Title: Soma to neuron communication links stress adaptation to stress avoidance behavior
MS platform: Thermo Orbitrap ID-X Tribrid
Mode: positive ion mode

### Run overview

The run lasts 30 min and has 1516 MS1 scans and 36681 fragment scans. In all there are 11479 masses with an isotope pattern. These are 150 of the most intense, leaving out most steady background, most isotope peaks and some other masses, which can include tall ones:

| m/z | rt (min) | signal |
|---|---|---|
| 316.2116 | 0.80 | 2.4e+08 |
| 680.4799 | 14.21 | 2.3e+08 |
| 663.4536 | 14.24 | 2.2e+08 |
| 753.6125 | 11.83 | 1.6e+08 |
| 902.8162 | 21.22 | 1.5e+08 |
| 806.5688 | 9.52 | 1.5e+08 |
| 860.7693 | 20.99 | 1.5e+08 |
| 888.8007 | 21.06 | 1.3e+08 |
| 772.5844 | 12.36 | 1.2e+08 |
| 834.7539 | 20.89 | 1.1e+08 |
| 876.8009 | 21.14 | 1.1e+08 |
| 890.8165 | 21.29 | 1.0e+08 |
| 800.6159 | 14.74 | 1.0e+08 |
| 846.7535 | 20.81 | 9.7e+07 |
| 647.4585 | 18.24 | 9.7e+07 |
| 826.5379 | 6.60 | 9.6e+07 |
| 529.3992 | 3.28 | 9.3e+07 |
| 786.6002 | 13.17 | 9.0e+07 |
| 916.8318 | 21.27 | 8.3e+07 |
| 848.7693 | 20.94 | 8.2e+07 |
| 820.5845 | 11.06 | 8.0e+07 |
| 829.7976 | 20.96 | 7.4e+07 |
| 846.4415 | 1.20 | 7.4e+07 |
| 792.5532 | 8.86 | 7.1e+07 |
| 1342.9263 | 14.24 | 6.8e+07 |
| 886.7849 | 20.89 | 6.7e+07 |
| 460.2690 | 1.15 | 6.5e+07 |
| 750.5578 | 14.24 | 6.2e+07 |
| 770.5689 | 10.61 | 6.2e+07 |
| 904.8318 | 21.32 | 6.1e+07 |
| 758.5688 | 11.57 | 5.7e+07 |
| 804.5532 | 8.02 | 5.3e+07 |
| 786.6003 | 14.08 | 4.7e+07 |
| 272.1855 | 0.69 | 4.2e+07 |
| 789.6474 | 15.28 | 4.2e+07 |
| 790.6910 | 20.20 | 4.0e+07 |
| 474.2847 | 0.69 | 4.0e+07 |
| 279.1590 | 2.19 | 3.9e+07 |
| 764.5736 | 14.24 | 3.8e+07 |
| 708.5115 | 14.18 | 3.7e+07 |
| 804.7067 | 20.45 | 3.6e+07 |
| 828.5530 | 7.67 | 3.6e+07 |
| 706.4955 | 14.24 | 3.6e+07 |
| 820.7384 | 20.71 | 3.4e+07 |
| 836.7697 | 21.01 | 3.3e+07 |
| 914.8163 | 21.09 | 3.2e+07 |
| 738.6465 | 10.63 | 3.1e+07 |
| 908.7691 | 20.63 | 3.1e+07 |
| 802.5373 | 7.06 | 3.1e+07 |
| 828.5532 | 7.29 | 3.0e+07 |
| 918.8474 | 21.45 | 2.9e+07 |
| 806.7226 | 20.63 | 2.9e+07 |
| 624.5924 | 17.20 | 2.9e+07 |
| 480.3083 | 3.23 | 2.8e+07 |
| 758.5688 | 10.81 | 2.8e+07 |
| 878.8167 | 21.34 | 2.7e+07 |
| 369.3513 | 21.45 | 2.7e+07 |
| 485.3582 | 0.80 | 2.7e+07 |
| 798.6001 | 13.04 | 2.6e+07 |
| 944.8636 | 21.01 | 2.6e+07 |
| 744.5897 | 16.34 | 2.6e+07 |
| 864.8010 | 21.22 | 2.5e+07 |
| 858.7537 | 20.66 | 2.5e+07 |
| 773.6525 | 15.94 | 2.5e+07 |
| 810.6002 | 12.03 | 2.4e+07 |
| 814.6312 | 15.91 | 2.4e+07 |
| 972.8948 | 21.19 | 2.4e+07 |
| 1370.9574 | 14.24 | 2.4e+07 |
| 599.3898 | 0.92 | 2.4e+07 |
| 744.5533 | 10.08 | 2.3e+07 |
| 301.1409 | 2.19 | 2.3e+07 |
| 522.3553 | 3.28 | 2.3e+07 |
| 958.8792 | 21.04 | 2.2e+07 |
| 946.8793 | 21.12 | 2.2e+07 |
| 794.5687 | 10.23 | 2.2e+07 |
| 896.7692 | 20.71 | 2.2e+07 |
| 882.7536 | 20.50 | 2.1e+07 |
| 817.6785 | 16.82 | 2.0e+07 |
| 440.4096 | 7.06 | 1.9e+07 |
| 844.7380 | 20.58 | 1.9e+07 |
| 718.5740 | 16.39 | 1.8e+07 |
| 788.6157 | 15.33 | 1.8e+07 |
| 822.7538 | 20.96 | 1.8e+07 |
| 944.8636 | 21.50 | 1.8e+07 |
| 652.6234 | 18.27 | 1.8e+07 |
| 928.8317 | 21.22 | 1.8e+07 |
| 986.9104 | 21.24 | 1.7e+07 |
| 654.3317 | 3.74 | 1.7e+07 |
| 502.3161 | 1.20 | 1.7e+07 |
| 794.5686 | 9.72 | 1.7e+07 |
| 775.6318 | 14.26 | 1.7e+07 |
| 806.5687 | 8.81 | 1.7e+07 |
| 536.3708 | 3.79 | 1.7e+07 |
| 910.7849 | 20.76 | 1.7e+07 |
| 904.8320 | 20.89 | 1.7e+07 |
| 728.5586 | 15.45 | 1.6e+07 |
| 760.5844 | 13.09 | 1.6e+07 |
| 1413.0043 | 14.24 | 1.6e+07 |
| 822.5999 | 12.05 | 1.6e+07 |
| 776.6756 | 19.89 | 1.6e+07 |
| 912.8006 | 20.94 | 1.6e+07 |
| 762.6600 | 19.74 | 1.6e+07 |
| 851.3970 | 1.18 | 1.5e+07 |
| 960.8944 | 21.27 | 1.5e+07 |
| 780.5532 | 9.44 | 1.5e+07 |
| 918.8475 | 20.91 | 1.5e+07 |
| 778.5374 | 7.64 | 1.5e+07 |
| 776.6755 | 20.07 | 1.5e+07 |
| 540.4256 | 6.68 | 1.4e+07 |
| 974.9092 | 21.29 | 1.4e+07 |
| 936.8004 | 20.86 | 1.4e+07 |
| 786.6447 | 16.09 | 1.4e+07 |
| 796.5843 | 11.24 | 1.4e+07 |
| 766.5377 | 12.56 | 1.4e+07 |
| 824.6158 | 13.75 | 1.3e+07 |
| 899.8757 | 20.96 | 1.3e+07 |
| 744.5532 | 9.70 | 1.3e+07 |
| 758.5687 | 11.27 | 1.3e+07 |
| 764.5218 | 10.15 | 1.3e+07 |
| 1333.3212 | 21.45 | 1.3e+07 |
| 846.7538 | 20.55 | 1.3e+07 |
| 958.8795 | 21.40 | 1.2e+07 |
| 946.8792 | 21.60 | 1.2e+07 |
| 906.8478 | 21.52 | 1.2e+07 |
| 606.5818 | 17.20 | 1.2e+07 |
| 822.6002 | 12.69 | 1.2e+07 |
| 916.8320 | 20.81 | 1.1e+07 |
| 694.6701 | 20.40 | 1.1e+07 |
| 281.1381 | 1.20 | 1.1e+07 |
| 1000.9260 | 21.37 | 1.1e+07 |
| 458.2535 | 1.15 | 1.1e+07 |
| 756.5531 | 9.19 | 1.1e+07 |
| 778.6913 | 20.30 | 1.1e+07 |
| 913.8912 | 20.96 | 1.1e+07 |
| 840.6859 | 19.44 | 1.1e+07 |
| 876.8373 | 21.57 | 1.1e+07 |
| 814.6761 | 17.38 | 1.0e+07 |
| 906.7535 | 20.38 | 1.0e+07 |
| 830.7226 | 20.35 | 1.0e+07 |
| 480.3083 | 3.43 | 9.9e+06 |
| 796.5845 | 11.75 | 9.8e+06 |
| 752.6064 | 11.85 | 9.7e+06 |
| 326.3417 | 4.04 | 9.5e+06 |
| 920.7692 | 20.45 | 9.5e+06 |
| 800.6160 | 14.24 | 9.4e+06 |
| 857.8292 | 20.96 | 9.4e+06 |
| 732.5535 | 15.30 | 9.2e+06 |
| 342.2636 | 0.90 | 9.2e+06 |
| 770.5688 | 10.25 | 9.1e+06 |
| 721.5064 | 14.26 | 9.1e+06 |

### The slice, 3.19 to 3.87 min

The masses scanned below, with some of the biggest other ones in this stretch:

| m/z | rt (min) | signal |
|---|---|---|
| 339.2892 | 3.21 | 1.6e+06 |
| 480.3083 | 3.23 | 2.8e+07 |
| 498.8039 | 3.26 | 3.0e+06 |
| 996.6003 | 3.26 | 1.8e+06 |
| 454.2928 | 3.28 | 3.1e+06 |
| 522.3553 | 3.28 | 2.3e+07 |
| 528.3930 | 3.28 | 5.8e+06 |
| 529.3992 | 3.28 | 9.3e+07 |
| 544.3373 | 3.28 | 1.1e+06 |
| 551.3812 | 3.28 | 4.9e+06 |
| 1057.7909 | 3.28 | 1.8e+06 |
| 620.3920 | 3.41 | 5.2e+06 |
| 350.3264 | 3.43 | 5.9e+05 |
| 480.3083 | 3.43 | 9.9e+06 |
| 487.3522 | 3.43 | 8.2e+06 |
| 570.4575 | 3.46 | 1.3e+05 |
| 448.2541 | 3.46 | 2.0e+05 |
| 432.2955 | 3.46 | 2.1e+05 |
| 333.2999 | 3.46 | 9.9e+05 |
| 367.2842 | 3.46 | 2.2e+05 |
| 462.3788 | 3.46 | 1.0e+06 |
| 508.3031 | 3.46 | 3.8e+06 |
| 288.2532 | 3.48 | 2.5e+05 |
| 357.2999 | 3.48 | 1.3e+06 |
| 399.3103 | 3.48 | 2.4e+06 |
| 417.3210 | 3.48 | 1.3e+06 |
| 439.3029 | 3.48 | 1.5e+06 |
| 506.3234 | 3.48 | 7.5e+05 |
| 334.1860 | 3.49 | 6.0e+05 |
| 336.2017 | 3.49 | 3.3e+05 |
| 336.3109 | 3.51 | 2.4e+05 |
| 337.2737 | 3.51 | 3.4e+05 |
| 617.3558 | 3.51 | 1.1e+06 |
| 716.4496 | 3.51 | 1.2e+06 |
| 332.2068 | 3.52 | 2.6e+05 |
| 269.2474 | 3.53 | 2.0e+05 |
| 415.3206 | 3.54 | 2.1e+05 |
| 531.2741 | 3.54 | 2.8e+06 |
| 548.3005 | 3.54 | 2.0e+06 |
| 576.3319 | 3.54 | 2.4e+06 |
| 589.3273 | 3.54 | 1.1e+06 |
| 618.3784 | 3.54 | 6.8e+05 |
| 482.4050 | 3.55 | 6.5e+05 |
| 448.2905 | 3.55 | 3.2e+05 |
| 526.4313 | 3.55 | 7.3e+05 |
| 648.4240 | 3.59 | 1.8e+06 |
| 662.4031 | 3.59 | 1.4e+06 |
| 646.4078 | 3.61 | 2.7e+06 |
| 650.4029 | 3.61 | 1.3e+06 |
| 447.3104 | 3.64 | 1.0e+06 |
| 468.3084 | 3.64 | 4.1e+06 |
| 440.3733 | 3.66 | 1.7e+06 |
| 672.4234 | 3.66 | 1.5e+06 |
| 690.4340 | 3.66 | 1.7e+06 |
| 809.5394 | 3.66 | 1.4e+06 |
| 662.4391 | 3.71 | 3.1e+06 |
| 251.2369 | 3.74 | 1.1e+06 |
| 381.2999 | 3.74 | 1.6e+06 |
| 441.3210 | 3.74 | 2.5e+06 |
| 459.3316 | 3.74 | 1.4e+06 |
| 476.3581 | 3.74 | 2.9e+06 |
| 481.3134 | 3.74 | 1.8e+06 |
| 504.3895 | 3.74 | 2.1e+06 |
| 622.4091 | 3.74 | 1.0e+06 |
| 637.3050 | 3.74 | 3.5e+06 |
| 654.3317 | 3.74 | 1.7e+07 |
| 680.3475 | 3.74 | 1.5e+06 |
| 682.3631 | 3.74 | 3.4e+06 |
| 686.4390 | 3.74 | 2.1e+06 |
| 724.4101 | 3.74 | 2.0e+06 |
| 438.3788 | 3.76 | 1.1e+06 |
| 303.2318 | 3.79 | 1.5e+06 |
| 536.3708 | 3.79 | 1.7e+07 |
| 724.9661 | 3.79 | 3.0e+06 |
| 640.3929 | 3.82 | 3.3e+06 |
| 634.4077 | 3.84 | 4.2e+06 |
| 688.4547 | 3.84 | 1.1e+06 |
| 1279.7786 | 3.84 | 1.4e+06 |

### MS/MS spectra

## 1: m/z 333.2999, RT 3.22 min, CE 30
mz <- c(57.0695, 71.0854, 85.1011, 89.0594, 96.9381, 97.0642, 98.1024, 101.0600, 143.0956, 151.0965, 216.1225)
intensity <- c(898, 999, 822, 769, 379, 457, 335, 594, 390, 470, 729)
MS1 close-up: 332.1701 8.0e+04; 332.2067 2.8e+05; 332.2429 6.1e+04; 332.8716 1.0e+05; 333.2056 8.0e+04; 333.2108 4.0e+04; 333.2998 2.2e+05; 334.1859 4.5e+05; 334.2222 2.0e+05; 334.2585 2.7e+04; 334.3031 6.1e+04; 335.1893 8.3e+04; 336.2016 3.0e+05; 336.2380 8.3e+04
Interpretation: [M+H]+ of C19H40O4; a weak lead is 2-[2-(2-tridecoxyethoxy)ethoxy]ethanol, CCCCCCCCCCCCCOCCOCCOCCO or something close to it. Likely class: Organooxygen compounds. The spectrum may be mixed.
Fragment ions: 57.0695 C4H9+; 71.0854 C5H11+; 85.1011 C6H13+; 97.0642 C6H9O+; 101.0600 C5H9O2+; 151.0965 C6H15O4+ loss of C13H26

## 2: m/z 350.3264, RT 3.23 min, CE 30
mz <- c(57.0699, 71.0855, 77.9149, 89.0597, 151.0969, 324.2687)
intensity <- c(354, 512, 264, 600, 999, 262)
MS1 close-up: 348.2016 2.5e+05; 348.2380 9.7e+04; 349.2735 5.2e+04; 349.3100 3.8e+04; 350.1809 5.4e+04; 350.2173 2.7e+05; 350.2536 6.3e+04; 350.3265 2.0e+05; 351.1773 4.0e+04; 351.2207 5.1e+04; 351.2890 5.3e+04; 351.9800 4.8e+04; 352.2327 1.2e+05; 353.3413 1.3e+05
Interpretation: Appears at about the same time as scan 1, and the two masses fit one molecule, C19H40O4, as [M+H]+ there and [M+NH4]+ here. [M+NH4]+ of C19H40O4; a weak lead is 2-[2-(2-tridecoxyethoxy)ethoxy]ethanol, CCCCCCCCCCCCCOCCOCCOCCO or something close to it. The spectrum may be mixed.
Fragment ions: 57.0699 C4H9+; 71.0855 C5H11+; 151.0969 C6H15O4+ loss of C13H29N

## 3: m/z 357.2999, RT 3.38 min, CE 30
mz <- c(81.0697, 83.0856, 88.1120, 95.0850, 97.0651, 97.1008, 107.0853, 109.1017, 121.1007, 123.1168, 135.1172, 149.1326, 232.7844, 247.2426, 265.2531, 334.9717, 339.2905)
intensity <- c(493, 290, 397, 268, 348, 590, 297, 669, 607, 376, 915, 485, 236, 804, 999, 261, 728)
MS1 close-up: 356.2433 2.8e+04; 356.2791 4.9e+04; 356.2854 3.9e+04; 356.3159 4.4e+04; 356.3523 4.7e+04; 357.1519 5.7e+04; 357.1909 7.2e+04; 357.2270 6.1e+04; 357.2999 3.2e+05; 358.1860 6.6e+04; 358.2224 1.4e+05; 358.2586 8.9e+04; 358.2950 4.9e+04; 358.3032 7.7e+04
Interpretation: C21H41O4+; most likely C21H40O4 as [M+H]+. No structure assigned. Likely class: Glycerolipids.
Fragment ions: 81.0697 C6H9+; 83.0856 C6H11+; 95.0850 C7H11+; 97.0651 C6H9O+; 97.1008 C7H13+; 107.0853 C8H11+; 109.1017 C8H13+; 121.1007 C9H13+; 123.1168 C9H15+; 135.1172 C10H15+; 149.1326 C11H17+; 265.2531 C18H33O+ loss of C3H8O3

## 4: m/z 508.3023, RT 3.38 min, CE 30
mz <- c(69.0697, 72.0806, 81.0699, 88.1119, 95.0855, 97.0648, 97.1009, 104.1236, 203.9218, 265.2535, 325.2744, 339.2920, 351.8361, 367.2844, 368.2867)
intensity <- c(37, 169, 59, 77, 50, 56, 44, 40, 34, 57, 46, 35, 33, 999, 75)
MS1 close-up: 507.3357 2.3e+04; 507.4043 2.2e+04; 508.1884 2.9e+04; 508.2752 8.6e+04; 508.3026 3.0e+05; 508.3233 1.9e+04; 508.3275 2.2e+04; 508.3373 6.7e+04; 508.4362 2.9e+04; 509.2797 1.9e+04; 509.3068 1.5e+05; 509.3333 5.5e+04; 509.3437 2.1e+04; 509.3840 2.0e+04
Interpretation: C24H47NO8P+; most likely C24H46NO8P as [M+H]+. No structure assigned. Likely class: Glycerophospholipids.
Fragment ions: 72.0806 C4H10N+; 81.0699 C6H9+; 88.1119 C5H14N+; 95.0855 C7H11+; 97.0648 C6H9O+; 97.1009 C7H13+; 367.2844 C22H39O4+ loss of C2H8NO4P
Possible structures for C24H46NO8P [M+H]+ (probability): CCCCCCCCC=CCCCCCCCC(=O)OCC(COP(=O)(O)OCCN)OC=O (in silico), p=7%; CCCCCCCCC=CCCCCCCCC(=O)OC(COC=O)COP(=O)(O)OCCN (in silico), p=4%; not listed, p=89%

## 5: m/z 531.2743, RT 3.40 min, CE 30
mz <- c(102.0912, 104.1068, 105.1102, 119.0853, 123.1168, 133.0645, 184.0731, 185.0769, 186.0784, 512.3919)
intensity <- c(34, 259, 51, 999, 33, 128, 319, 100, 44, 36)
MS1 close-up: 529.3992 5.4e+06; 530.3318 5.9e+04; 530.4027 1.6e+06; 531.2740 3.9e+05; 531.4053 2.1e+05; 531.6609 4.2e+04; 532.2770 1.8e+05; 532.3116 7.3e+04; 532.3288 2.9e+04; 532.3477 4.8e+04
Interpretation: By mass alone: 119.0853 C9H11+, 104.1068 C5H14NO+.

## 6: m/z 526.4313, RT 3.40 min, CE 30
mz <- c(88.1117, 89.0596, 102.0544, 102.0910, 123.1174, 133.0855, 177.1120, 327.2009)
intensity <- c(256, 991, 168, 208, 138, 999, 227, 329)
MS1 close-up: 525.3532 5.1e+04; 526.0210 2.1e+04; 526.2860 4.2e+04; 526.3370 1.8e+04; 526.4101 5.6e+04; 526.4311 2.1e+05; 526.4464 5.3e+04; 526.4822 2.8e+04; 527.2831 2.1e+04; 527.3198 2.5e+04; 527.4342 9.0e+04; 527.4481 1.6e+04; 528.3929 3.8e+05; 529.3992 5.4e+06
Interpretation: Ion formula C27H60NO8+; adduct and structure open. Likely class: Organooxygen compounds.
Fragment ions: 123.1174 C9H15+; 327.2009 C14H31O8+ loss of C13H29N

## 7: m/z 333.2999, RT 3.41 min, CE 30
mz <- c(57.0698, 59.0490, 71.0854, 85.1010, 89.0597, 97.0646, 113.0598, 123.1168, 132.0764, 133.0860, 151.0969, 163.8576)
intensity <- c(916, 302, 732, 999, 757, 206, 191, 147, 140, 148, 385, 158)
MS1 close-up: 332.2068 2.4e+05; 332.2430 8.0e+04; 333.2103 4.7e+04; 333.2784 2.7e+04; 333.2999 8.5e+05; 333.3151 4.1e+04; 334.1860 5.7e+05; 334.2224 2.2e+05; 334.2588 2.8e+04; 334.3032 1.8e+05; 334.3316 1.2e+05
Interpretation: Ion formula C19H41O4+; adduct and structure open. Likely class: Organooxygen compounds.
Fragment ions: 57.0698 C4H9+; 59.0490 C3H7O+; 71.0854 C5H11+; 85.1010 C6H13+; 97.0646 C6H9O+; 113.0598 C6H9O2+; 123.1168 C9H15+; 151.0969 C6H15O4+ loss of C13H26

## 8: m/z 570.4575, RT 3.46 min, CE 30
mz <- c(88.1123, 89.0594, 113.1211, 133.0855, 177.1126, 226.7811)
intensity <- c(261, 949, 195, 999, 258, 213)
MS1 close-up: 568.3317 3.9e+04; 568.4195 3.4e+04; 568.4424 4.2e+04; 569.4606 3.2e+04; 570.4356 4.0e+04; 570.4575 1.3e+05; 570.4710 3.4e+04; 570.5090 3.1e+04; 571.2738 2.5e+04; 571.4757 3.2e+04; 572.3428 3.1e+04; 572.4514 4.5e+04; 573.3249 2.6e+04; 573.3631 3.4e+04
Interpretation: Ion formula C29H64NO9+; adduct and structure open. Likely class: Organooxygen compounds.
Fragment ions: 89.0594 C4H9O2+; 133.0855 C6H13O3+; 177.1126 C8H17O4+

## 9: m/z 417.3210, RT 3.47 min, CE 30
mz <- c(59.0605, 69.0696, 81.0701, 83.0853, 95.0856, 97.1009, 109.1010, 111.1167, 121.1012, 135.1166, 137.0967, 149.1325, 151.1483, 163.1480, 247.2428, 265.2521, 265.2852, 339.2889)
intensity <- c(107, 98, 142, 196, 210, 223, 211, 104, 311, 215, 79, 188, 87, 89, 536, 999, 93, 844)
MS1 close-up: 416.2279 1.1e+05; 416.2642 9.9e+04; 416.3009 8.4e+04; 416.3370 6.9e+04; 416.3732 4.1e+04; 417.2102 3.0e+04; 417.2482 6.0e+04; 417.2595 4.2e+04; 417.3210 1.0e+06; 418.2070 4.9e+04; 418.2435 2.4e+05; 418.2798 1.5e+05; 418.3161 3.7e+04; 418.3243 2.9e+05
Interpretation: C23H45O6+; most likely C23H44O6 as [M+H]+. No structure assigned.
Fragment ions: 69.0696 C5H9+; 81.0701 C6H9+; 83.0853 C6H11+; 95.0856 C7H11+; 97.1009 C7H13+; 109.1010 C8H13+; 111.1167 C8H15+; 121.1012 C9H13+; 135.1166 C10H15+; 137.0967 C9H13O+; 149.1325 C11H17+; 151.1483 C11H19+; 163.1480 C12H19+; 265.2521 C18H33O+ loss of C5H12O5; 339.2889 C21H39O3+ loss of C2H6O3

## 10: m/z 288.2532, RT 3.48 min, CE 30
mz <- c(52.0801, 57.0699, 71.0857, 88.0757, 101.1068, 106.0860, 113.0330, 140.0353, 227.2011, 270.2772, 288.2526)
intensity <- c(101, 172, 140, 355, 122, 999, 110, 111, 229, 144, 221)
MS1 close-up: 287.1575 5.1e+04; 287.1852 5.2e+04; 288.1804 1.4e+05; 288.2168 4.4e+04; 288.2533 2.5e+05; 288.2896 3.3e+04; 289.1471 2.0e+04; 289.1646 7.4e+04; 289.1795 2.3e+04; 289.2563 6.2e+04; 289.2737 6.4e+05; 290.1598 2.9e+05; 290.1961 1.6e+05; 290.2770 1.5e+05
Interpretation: [M+H]+ of C16H33NO3: Lauryl diethanolamide, CCCCCCCCCCCC(=O)N(CCO)CCO, or an isomer much like it.
Fragment ions: 57.0699 C4H9+; 71.0857 C5H11+; 88.0757 C4H10NO+; 106.0860 C4H12NO2+ loss of C12H22O; 227.2011 C14H27O2+ loss of C2H7NO; 288.2526 C16H34NO3+ (precursor)
Possible structures for C16H33NO3 [M+H]+ (probability): Lauryl diethanolamide, CCCCCCCCCCCC(=O)N(CCO)CCO, p=15%; not listed, p=85%

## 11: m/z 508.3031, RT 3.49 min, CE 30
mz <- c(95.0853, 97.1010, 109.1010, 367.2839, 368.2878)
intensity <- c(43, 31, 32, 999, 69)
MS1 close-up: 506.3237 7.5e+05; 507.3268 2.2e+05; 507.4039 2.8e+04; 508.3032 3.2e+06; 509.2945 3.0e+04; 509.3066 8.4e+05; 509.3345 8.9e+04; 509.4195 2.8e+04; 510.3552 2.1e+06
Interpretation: Ion formula C24H47NO8P+; adduct and structure open. Likely class: Glycerophospholipids.
Fragment ions: 95.0853 C7H11+; 367.2839 C22H39O4+ loss of C2H8NO4P

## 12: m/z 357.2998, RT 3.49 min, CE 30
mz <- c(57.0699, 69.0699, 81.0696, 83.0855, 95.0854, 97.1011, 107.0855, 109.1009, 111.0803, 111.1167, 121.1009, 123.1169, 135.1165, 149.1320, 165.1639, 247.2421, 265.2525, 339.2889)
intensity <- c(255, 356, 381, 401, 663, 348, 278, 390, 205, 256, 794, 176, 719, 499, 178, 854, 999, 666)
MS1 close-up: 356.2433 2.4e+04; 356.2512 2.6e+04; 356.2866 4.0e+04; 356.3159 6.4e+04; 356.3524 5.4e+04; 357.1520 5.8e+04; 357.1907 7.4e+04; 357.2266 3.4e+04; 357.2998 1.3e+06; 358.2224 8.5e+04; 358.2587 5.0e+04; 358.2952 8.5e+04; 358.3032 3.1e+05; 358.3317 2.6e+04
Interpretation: Lipid MG 18:1 (C21H40O4, [M+H]+), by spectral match.
Fragment ions: 57.0699 C4H9+; 69.0699 C5H9+; 81.0696 C6H9+; 83.0855 C6H11+; 95.0854 C7H11+; 97.1011 C7H13+; 107.0855 C8H11+; 109.1009 C8H13+; 111.0803 C7H11O+; 111.1167 C8H15+; 121.1009 C9H13+; 123.1169 C9H15+; 135.1165 C10H15+; 149.1320 C11H17+; 165.1639 C12H21+ loss of C9H20O4; 247.2421 C18H31+; 265.2525 C18H33O+ loss of C3H8O3; 339.2889 C21H39O3+ loss of H2O

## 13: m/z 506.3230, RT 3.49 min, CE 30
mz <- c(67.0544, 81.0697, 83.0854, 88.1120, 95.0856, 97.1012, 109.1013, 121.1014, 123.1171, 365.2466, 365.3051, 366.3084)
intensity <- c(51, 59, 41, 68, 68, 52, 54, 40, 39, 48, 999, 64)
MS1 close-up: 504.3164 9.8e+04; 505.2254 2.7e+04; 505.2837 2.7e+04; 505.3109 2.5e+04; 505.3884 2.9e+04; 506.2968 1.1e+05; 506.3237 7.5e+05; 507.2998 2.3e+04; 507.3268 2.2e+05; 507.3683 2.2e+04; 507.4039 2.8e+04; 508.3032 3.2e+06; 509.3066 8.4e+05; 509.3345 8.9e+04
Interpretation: Lipid: LPE 20:2 (C25H48NO7P, [M+H]+).
Fragment ions: 67.0544 C5H7+; 81.0697 C6H9+; 83.0854 C6H11+; 88.1120 C5H14N+; 95.0856 C7H11+; 97.1012 C7H13+; 109.1013 C8H13+; 365.3051 C23H41O3+ loss of C2H8NO4P

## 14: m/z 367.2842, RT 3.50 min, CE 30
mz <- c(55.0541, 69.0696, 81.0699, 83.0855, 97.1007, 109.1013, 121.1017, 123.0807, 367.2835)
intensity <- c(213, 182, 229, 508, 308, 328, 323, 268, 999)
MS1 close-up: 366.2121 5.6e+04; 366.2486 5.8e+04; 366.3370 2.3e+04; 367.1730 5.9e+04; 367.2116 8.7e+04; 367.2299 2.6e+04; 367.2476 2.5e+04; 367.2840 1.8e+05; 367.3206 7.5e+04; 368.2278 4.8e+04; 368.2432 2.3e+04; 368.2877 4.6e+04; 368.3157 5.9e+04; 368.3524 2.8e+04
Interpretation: Comes out with scan 11, whose fragments include this mass, so it may be a piece broken off in the ion source. Going by this scan only: Ion formula C22H39O4+; adduct and structure open.
Fragment ions: 55.0541 C4H7+; 69.0696 C5H9+; 81.0699 C6H9+; 83.0855 C6H11+; 97.1007 C7H13+; 109.1013 C8H13+; 121.1017 C9H13+; 123.0807 C8H11O+; 367.2835 C22H39O4+ (precursor)
Possible structures for C22H38O4 [M+H]+ (probability): Plakortide N, CCC=CC(CC)CC(=CC1(CC)CC(CC)C(CC(=O)O)OO1)CC, p=27%; CCC=CC(CC)CC(C)CC1(CC)C=C(CC)C(CC(=O)OC)OO1, p=7%; not listed, p=66%

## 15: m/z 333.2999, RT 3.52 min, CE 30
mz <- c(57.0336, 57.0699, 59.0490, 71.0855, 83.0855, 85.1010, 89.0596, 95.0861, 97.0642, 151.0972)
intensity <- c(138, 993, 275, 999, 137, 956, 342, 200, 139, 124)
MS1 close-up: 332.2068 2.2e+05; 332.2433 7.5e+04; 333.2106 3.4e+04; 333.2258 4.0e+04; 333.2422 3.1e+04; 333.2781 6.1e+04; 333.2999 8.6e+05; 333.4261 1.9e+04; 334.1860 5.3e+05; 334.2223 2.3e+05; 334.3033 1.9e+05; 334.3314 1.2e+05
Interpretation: C19H41O4+; most likely C19H40O4 as [M+H]+. No structure assigned.
Fragment ions: 57.0336 C3H5O+; 57.0699 C4H9+; 59.0490 C3H7O+; 71.0855 C5H11+; 83.0855 C6H11+; 85.1010 C6H13+; 95.0861 C7H11+; 97.0642 C6H9O+; 151.0972 C6H15O4+ loss of C13H26

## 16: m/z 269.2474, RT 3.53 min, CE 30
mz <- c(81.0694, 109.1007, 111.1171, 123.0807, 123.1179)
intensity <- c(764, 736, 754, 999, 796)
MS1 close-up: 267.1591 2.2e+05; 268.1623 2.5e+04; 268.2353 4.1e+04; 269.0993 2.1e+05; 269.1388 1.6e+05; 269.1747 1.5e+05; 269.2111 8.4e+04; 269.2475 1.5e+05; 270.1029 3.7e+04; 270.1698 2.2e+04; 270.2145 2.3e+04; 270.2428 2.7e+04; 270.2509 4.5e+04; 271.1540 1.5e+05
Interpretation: Ion formula C17H33O2+; adduct and structure open.
Fragment ions: 81.0694 C6H9+ loss of C11H24O2; 109.1007 C8H13+ loss of C9H20O2; 111.1171 C8H15+ loss of C9H18O2; 123.0807 C8H11O+
Possible structures for C17H32O2 [M+H]+ (probability): 4-[3-(4-hydroxycyclohexyl)pentan-3-yl]cyclohexan-1-ol, CCC(CC)(C1CCC(O)CC1)C1CCC(O)CC1, p=9%; CC1CC(CC2CC(C)C(O)C(C)C2)CC(C)C1O, p=5%; 7-Methyl-Z-tetradecen-1-ol acetate, CCCCCC=CC(C)CCCCCCOC(C)=O, p=3%; not listed, p=83%

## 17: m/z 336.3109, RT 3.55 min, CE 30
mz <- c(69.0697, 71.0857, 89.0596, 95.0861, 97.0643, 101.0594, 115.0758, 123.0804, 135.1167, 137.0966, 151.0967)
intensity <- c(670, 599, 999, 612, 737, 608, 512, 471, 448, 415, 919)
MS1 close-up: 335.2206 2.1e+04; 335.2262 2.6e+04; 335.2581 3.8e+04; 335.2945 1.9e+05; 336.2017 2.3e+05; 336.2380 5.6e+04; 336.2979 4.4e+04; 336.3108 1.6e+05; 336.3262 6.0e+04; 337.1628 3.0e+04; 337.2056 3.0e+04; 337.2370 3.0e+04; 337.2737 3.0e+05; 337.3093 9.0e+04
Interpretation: Ion formula probably C18H42NO4+. Another ion of the same compound would help confirm this. The spectrum may be mixed.
Fragment ions: 69.0697 C5H9+; 71.0857 C5H11+; 95.0861 C7H11+; 97.0643 C6H9O+; 101.0594 C5H9O2+; 115.0758 C6H11O2+; 123.0804 C8H11O+; 135.1167 C10H15+; 137.0966 C9H13O+; 151.0967 C6H15O4+ loss of C12H27N

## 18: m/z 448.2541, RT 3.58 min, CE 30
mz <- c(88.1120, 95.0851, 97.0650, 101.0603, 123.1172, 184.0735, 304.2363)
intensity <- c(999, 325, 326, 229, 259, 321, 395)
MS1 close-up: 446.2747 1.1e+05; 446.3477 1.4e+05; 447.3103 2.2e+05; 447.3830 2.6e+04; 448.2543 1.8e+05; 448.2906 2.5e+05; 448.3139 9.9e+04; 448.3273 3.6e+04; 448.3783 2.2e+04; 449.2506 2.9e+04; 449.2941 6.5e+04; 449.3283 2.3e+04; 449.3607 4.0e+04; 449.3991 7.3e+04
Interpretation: By mass alone: 97.0650 C6H9O+, 95.0851 C7H11+, 88.1120 C5H14N+. The spectrum may be mixed.

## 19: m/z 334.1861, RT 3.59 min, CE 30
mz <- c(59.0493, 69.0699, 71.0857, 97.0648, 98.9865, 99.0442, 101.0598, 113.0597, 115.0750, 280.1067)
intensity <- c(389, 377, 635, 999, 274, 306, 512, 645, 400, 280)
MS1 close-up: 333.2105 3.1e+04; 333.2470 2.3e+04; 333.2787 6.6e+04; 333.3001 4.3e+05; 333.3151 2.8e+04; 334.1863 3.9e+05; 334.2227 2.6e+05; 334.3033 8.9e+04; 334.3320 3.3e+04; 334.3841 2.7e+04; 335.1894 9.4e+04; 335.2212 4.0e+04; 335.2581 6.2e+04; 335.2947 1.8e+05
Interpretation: Ion formula probably C15H28NO7+. A better scan would help confirm this. The spectrum may be mixed.
Fragment ions: 59.0493 C3H7O+; 69.0699 C5H9+; 71.0857 C5H11+; 97.0648 C6H9O+; 99.0442 C5H7O2+; 101.0598 C5H9O2+; 113.0597 C6H9O2+; 115.0750 C6H11O2+

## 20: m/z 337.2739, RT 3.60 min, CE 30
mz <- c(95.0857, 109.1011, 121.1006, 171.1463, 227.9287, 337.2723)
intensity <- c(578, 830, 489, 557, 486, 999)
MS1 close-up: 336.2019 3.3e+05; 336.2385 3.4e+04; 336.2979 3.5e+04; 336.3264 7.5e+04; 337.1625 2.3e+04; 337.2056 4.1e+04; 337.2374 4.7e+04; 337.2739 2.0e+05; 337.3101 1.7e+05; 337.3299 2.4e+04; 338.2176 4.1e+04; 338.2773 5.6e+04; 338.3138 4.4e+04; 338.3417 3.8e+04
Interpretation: Ion formula probably C21H37O3+. May be an in-source fragment. The spectrum may be mixed.
Fragment ions: 95.0857 C7H11+; 109.1011 C8H13+; 121.1006 C9H13+; 337.2723 C21H37O3+ (precursor)

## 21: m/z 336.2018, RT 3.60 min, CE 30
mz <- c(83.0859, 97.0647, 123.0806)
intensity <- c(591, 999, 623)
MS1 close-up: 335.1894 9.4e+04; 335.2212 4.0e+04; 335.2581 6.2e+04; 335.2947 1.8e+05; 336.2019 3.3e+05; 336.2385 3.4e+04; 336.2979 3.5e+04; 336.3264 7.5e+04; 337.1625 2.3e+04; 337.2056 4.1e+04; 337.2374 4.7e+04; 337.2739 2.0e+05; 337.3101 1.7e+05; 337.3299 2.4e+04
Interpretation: C15H30NO7+; most likely C15H26O7 as [M+NH4]+. No structure assigned. A better scan would help confirm this.
Fragment ions: 83.0859 C6H11+; 97.0647 C6H9O+; 123.0806 C8H11O+

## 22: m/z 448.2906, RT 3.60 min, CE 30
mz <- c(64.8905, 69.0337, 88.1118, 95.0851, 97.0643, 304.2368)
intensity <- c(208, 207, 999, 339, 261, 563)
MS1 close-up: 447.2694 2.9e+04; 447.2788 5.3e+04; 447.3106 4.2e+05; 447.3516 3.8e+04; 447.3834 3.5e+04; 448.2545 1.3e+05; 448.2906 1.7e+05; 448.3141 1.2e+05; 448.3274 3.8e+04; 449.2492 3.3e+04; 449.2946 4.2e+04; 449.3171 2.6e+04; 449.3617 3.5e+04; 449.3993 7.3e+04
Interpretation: By mass alone: 97.0643 C6H9O+, 95.0851 C7H11+, 88.1118 C5H14N+, 69.0337 C4H5O+. The spectrum may be mixed.

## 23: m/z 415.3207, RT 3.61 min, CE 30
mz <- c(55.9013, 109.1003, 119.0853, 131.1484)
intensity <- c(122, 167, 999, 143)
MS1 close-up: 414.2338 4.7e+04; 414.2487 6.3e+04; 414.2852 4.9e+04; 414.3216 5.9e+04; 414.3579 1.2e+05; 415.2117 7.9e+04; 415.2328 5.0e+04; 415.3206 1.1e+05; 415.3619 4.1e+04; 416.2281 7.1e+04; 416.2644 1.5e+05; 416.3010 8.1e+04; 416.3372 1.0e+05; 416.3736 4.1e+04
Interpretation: Ion formula probably C27H43O3+. The spectrum may be mixed.
Fragment ions: 109.1003 C8H13+; 119.0853 C9H11+
Possible structures (probability): Variecoacetal A, C=C(C)C1CCC2(C)CCC3(C)CC4C(C)CC5(OC)OC(OC)C(=CCC3C12)C45 as [M+H]+, p=9%; CCCCC=CC#CC#CCCCCCCCCCCCCC1CC(=O)OC1CO as [M+H]+, p=4%; CCCCCCC(C)(C)c1cc(O)c2c(c1)OC(C)(CCCO)C1CCC(CO)CC21 as [M+H-H2O]+, p=3%; not listed, p=84%

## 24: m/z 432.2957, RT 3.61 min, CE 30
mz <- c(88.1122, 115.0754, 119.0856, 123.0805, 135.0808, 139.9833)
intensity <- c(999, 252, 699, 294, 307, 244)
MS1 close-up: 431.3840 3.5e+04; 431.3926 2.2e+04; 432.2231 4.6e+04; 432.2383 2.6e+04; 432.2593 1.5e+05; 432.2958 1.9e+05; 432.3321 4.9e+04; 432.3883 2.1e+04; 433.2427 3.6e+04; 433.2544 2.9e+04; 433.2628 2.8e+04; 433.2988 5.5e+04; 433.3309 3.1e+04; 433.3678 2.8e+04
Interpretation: By mass alone: 123.0805 C8H11O+, 119.0856 C9H11+, 115.0754 C6H11O2+, 88.1122 C5H14N+. The spectrum may be mixed.

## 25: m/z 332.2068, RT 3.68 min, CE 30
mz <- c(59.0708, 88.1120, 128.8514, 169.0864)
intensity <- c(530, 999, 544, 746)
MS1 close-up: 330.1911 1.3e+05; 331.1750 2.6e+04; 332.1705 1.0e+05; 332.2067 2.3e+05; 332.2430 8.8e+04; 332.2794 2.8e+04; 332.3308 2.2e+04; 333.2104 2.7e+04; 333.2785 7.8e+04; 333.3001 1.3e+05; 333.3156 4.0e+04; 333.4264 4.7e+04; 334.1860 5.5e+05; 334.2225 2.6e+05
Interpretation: Ion formula probably C16H30NO6+. Another ion of the same compound would help confirm this. The spectrum may be mixed.
Fragment ions: 88.1120 C5H14N+; 169.0864 C9H13O3+ loss of C7H17NO3

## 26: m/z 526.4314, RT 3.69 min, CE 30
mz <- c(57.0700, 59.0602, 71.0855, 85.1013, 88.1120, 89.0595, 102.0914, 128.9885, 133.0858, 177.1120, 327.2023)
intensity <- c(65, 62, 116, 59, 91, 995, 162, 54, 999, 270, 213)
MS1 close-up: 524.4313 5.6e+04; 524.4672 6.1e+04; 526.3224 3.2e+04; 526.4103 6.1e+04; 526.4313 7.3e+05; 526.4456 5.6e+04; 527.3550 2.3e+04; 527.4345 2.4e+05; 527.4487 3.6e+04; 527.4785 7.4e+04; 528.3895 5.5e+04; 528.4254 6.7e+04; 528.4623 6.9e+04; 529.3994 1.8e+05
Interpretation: C27H60NO8+; most likely C27H56O8 as [M+NH4]+. No structure assigned. Likely class: Organooxygen compounds.
Fragment ions: 57.0700 C4H9+; 71.0855 C5H11+; 85.1013 C6H13+
Possible structures for C27H56O8 [M+NH4]+ (probability): CCCCCCCCCCCCCOCCOCCOCCOCCOCCOCCOCCO, p=19%; CCCCCCCCCCCC(C)OCCOCCOCCOCCOCCOCCOCCO (in silico), p=10%; not listed, p=71%

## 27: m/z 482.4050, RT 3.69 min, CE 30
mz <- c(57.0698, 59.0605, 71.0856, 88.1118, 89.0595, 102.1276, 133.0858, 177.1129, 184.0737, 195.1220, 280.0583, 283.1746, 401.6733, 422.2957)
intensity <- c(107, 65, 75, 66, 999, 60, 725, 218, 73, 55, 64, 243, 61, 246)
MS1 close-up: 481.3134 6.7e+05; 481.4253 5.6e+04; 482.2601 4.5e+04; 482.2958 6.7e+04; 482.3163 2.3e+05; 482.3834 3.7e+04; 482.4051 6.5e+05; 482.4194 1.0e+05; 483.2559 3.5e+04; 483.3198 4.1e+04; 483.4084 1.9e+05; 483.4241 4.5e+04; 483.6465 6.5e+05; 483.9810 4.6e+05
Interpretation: C25H56NO7+; most likely C25H52O7 as [M+NH4]+. No structure assigned.
Fragment ions: 57.0698 C4H9+; 71.0856 C5H11+; 195.1220 C8H19O5+; 283.1746 C12H27O7+ loss of C13H29N
Possible structures for C25H52O7 [M+NH4]+ (probability): CCCCCCCCCCCCCOCCOCCOCCOCCOCCOCCO, p=28%; CCCCCCCCCCCC(C)OCCOCCOCCOCCOCCOCCO (in silico), p=6%; not listed, p=66%

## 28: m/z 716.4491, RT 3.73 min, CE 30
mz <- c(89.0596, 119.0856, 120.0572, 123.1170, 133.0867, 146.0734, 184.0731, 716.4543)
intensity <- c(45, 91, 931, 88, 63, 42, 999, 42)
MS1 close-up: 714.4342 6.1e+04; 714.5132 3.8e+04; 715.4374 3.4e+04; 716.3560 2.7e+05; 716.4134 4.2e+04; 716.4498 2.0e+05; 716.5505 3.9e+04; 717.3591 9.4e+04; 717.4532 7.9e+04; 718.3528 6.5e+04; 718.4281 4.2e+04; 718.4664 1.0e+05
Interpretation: By mass alone: 123.1170 C9H15+, 119.0856 C9H11+. The spectrum may be mixed.

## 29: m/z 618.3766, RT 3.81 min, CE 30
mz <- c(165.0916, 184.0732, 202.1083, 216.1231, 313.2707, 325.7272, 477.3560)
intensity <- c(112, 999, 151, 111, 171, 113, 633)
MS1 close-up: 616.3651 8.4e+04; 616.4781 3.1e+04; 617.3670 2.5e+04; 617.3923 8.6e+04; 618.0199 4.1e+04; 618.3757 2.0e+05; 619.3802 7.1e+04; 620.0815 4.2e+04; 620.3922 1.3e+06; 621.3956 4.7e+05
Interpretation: Ion formula probably C31H57NO9P+.
Fragment ions: 165.0916 C10H13O2+; 184.0732 C5H15NO4P+; 216.1231 C10H18NO4+; 477.3560 C29H49O5+ loss of C2H8NO4P

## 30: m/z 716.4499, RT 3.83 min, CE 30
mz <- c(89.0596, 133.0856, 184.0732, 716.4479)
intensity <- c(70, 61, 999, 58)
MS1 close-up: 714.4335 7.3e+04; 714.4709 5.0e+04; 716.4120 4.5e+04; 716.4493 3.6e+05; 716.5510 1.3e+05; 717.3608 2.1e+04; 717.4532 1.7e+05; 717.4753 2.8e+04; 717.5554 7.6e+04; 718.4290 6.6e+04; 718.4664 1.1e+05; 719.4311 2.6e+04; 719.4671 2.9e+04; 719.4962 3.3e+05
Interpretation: By mass alone: 133.0856 C6H13O3+, 89.0596 C4H9O2+.

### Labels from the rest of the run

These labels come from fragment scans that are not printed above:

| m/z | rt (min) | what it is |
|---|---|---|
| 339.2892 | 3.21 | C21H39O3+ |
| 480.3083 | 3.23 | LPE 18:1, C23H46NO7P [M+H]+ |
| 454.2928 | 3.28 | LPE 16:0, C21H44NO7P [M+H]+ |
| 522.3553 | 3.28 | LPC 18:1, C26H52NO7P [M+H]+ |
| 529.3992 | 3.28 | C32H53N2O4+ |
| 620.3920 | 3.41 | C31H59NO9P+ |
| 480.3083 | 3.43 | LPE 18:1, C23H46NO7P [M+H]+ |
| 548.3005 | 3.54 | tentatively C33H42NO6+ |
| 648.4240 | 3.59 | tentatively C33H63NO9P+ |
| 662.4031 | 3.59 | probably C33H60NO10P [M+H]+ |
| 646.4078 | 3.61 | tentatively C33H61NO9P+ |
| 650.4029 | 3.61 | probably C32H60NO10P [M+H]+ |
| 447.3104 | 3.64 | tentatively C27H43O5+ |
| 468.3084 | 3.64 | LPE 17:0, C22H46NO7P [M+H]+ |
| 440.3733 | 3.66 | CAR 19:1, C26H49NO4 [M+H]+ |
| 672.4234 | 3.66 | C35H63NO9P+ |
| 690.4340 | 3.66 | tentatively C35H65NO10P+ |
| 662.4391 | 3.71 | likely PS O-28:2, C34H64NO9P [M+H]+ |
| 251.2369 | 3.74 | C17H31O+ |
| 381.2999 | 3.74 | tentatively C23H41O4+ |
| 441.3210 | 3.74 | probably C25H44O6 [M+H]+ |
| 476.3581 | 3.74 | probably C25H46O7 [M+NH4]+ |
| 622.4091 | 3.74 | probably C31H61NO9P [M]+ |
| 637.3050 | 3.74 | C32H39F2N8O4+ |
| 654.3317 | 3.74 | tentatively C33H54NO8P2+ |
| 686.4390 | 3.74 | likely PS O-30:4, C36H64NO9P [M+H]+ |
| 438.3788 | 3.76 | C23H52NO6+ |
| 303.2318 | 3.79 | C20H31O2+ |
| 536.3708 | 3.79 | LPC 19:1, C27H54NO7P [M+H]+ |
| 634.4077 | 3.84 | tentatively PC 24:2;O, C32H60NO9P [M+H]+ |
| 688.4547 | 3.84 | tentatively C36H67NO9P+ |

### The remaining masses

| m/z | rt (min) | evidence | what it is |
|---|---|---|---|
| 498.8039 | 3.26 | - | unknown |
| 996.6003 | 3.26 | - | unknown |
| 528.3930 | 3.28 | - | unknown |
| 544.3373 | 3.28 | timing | probably [M+Na]+ of the molecule that gives 522.3553 (LPC 18:1) |
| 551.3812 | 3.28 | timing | probably [M+Na]+ of the molecule that gives 529.3992 (C32H52N2O4) |
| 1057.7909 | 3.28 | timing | probably [2M+H]+ of the molecule that gives 529.3992 (C32H52N2O4) |
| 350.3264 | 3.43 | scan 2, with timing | probably [M+NH4]+ of the molecule that gives 333.2999 (tentatively 2-[2-(2-tridecoxyethoxy)ethoxy]ethanol or an isomer), usually a lab contaminant |
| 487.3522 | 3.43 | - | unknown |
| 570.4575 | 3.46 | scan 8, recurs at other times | C29H64NO9+ (perhaps background, or a peak's tail) |
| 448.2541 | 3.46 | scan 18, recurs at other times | unknown (perhaps background, or a peak's tail) |
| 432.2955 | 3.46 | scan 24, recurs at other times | unknown (perhaps background, or a peak's tail) |
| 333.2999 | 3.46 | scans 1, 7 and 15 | tentatively 2-[2-(2-tridecoxyethoxy)ethoxy]ethanol or an isomer, C19H40O4 [M+H]+ (the spectrum may be mixed), usually a lab contaminant |
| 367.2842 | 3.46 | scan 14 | C22H39O4+ |
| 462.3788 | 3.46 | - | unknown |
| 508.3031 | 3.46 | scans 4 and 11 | probably C24H46NO8P [M+H]+ |
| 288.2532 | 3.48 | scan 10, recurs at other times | Lauryl diethanolamide or an isomer, C16H33NO3 [M+H]+, usually a lab contaminant (perhaps background, or a peak's tail) |
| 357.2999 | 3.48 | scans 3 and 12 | putatively MG 18:1, C21H40O4 [M+H]+ |
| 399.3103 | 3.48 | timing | probably [M+H-H2O]+ of the molecule that gives 417.3210 (C23H44O6) |
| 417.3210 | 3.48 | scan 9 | probably C23H44O6 [M+H]+ |
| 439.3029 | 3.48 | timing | probably [M+Na]+ of the molecule that gives 417.3210 (C23H44O6) |
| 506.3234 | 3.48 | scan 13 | LPE 20:2, C25H48NO7P [M+H]+ |
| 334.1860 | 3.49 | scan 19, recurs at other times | tentatively C15H28NO7+ (the spectrum may be mixed) (perhaps background, or a peak's tail) |
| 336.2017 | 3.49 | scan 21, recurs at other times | probably C15H26O7 [M+NH4]+ (perhaps background, or a peak's tail) |
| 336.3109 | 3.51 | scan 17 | tentatively C18H42NO4+ (the spectrum may be mixed) |
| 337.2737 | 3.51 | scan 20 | tentatively C21H37O3+ (the spectrum may be mixed) |
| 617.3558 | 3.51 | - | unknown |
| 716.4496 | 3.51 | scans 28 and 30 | unknown |
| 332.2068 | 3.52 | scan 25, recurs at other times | tentatively C16H30NO6+ (the spectrum may be mixed) (perhaps background, or a peak's tail) |
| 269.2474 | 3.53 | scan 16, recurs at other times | C17H33O2+ (perhaps background, or a peak's tail) |
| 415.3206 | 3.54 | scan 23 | tentatively C27H43O3+ (the spectrum may be mixed) |
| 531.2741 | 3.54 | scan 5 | unknown |
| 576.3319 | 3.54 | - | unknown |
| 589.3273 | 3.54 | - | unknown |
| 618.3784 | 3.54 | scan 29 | tentatively C31H57NO9P+ |
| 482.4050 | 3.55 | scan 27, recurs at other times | probably C25H52O7 [M+NH4]+ (perhaps background, or a peak's tail) |
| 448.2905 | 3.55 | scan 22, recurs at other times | unknown (perhaps background, or a peak's tail) |
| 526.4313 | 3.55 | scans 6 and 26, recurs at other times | probably C27H56O8 [M+NH4]+ (perhaps background, or a peak's tail) |
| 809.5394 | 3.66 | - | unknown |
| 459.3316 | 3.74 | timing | probably [M+H]+ of the molecule that gives 476.3581 (C25H46O7) |
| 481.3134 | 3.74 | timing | probably [M+Na]+ of the molecule that gives 476.3581 (C25H46O7) |
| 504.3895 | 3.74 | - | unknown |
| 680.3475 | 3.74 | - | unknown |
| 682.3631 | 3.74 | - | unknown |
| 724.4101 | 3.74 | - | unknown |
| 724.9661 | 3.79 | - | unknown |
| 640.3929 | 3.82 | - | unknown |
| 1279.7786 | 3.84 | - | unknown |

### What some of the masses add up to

- At 3.28 min, 2 masses probably come from one molecule, LPC 18:1 (C26H52NO7P): 522.3553 [M+H]+ and 544.3373 [M+Na]+.
- At 3.28 min, 3 masses probably come from one molecule, C32H52N2O4: 529.3992 [M+H]+, 551.3812 [M+Na]+ and 1057.7909 [2M+H]+.
- At 3.46 min, 2 masses probably come from one molecule, tentatively 2-[2-(2-tridecoxyethoxy)ethoxy]ethanol or an isomer (C19H40O4), usually a lab contaminant: 333.2999 [M+H]+ and 350.3264 [M+NH4]+.
- At 3.48 min, 3 masses probably come from one molecule, C23H44O6: 417.3210 [M+H]+, 439.3029 [M+Na]+ and 399.3103 [M+H-H2O]+.
- At 3.74 min, 3 masses probably come from one molecule, C25H46O7: 476.3581 [M+NH4]+, 459.3316 [M+H]+ and 481.3134 [M+Na]+.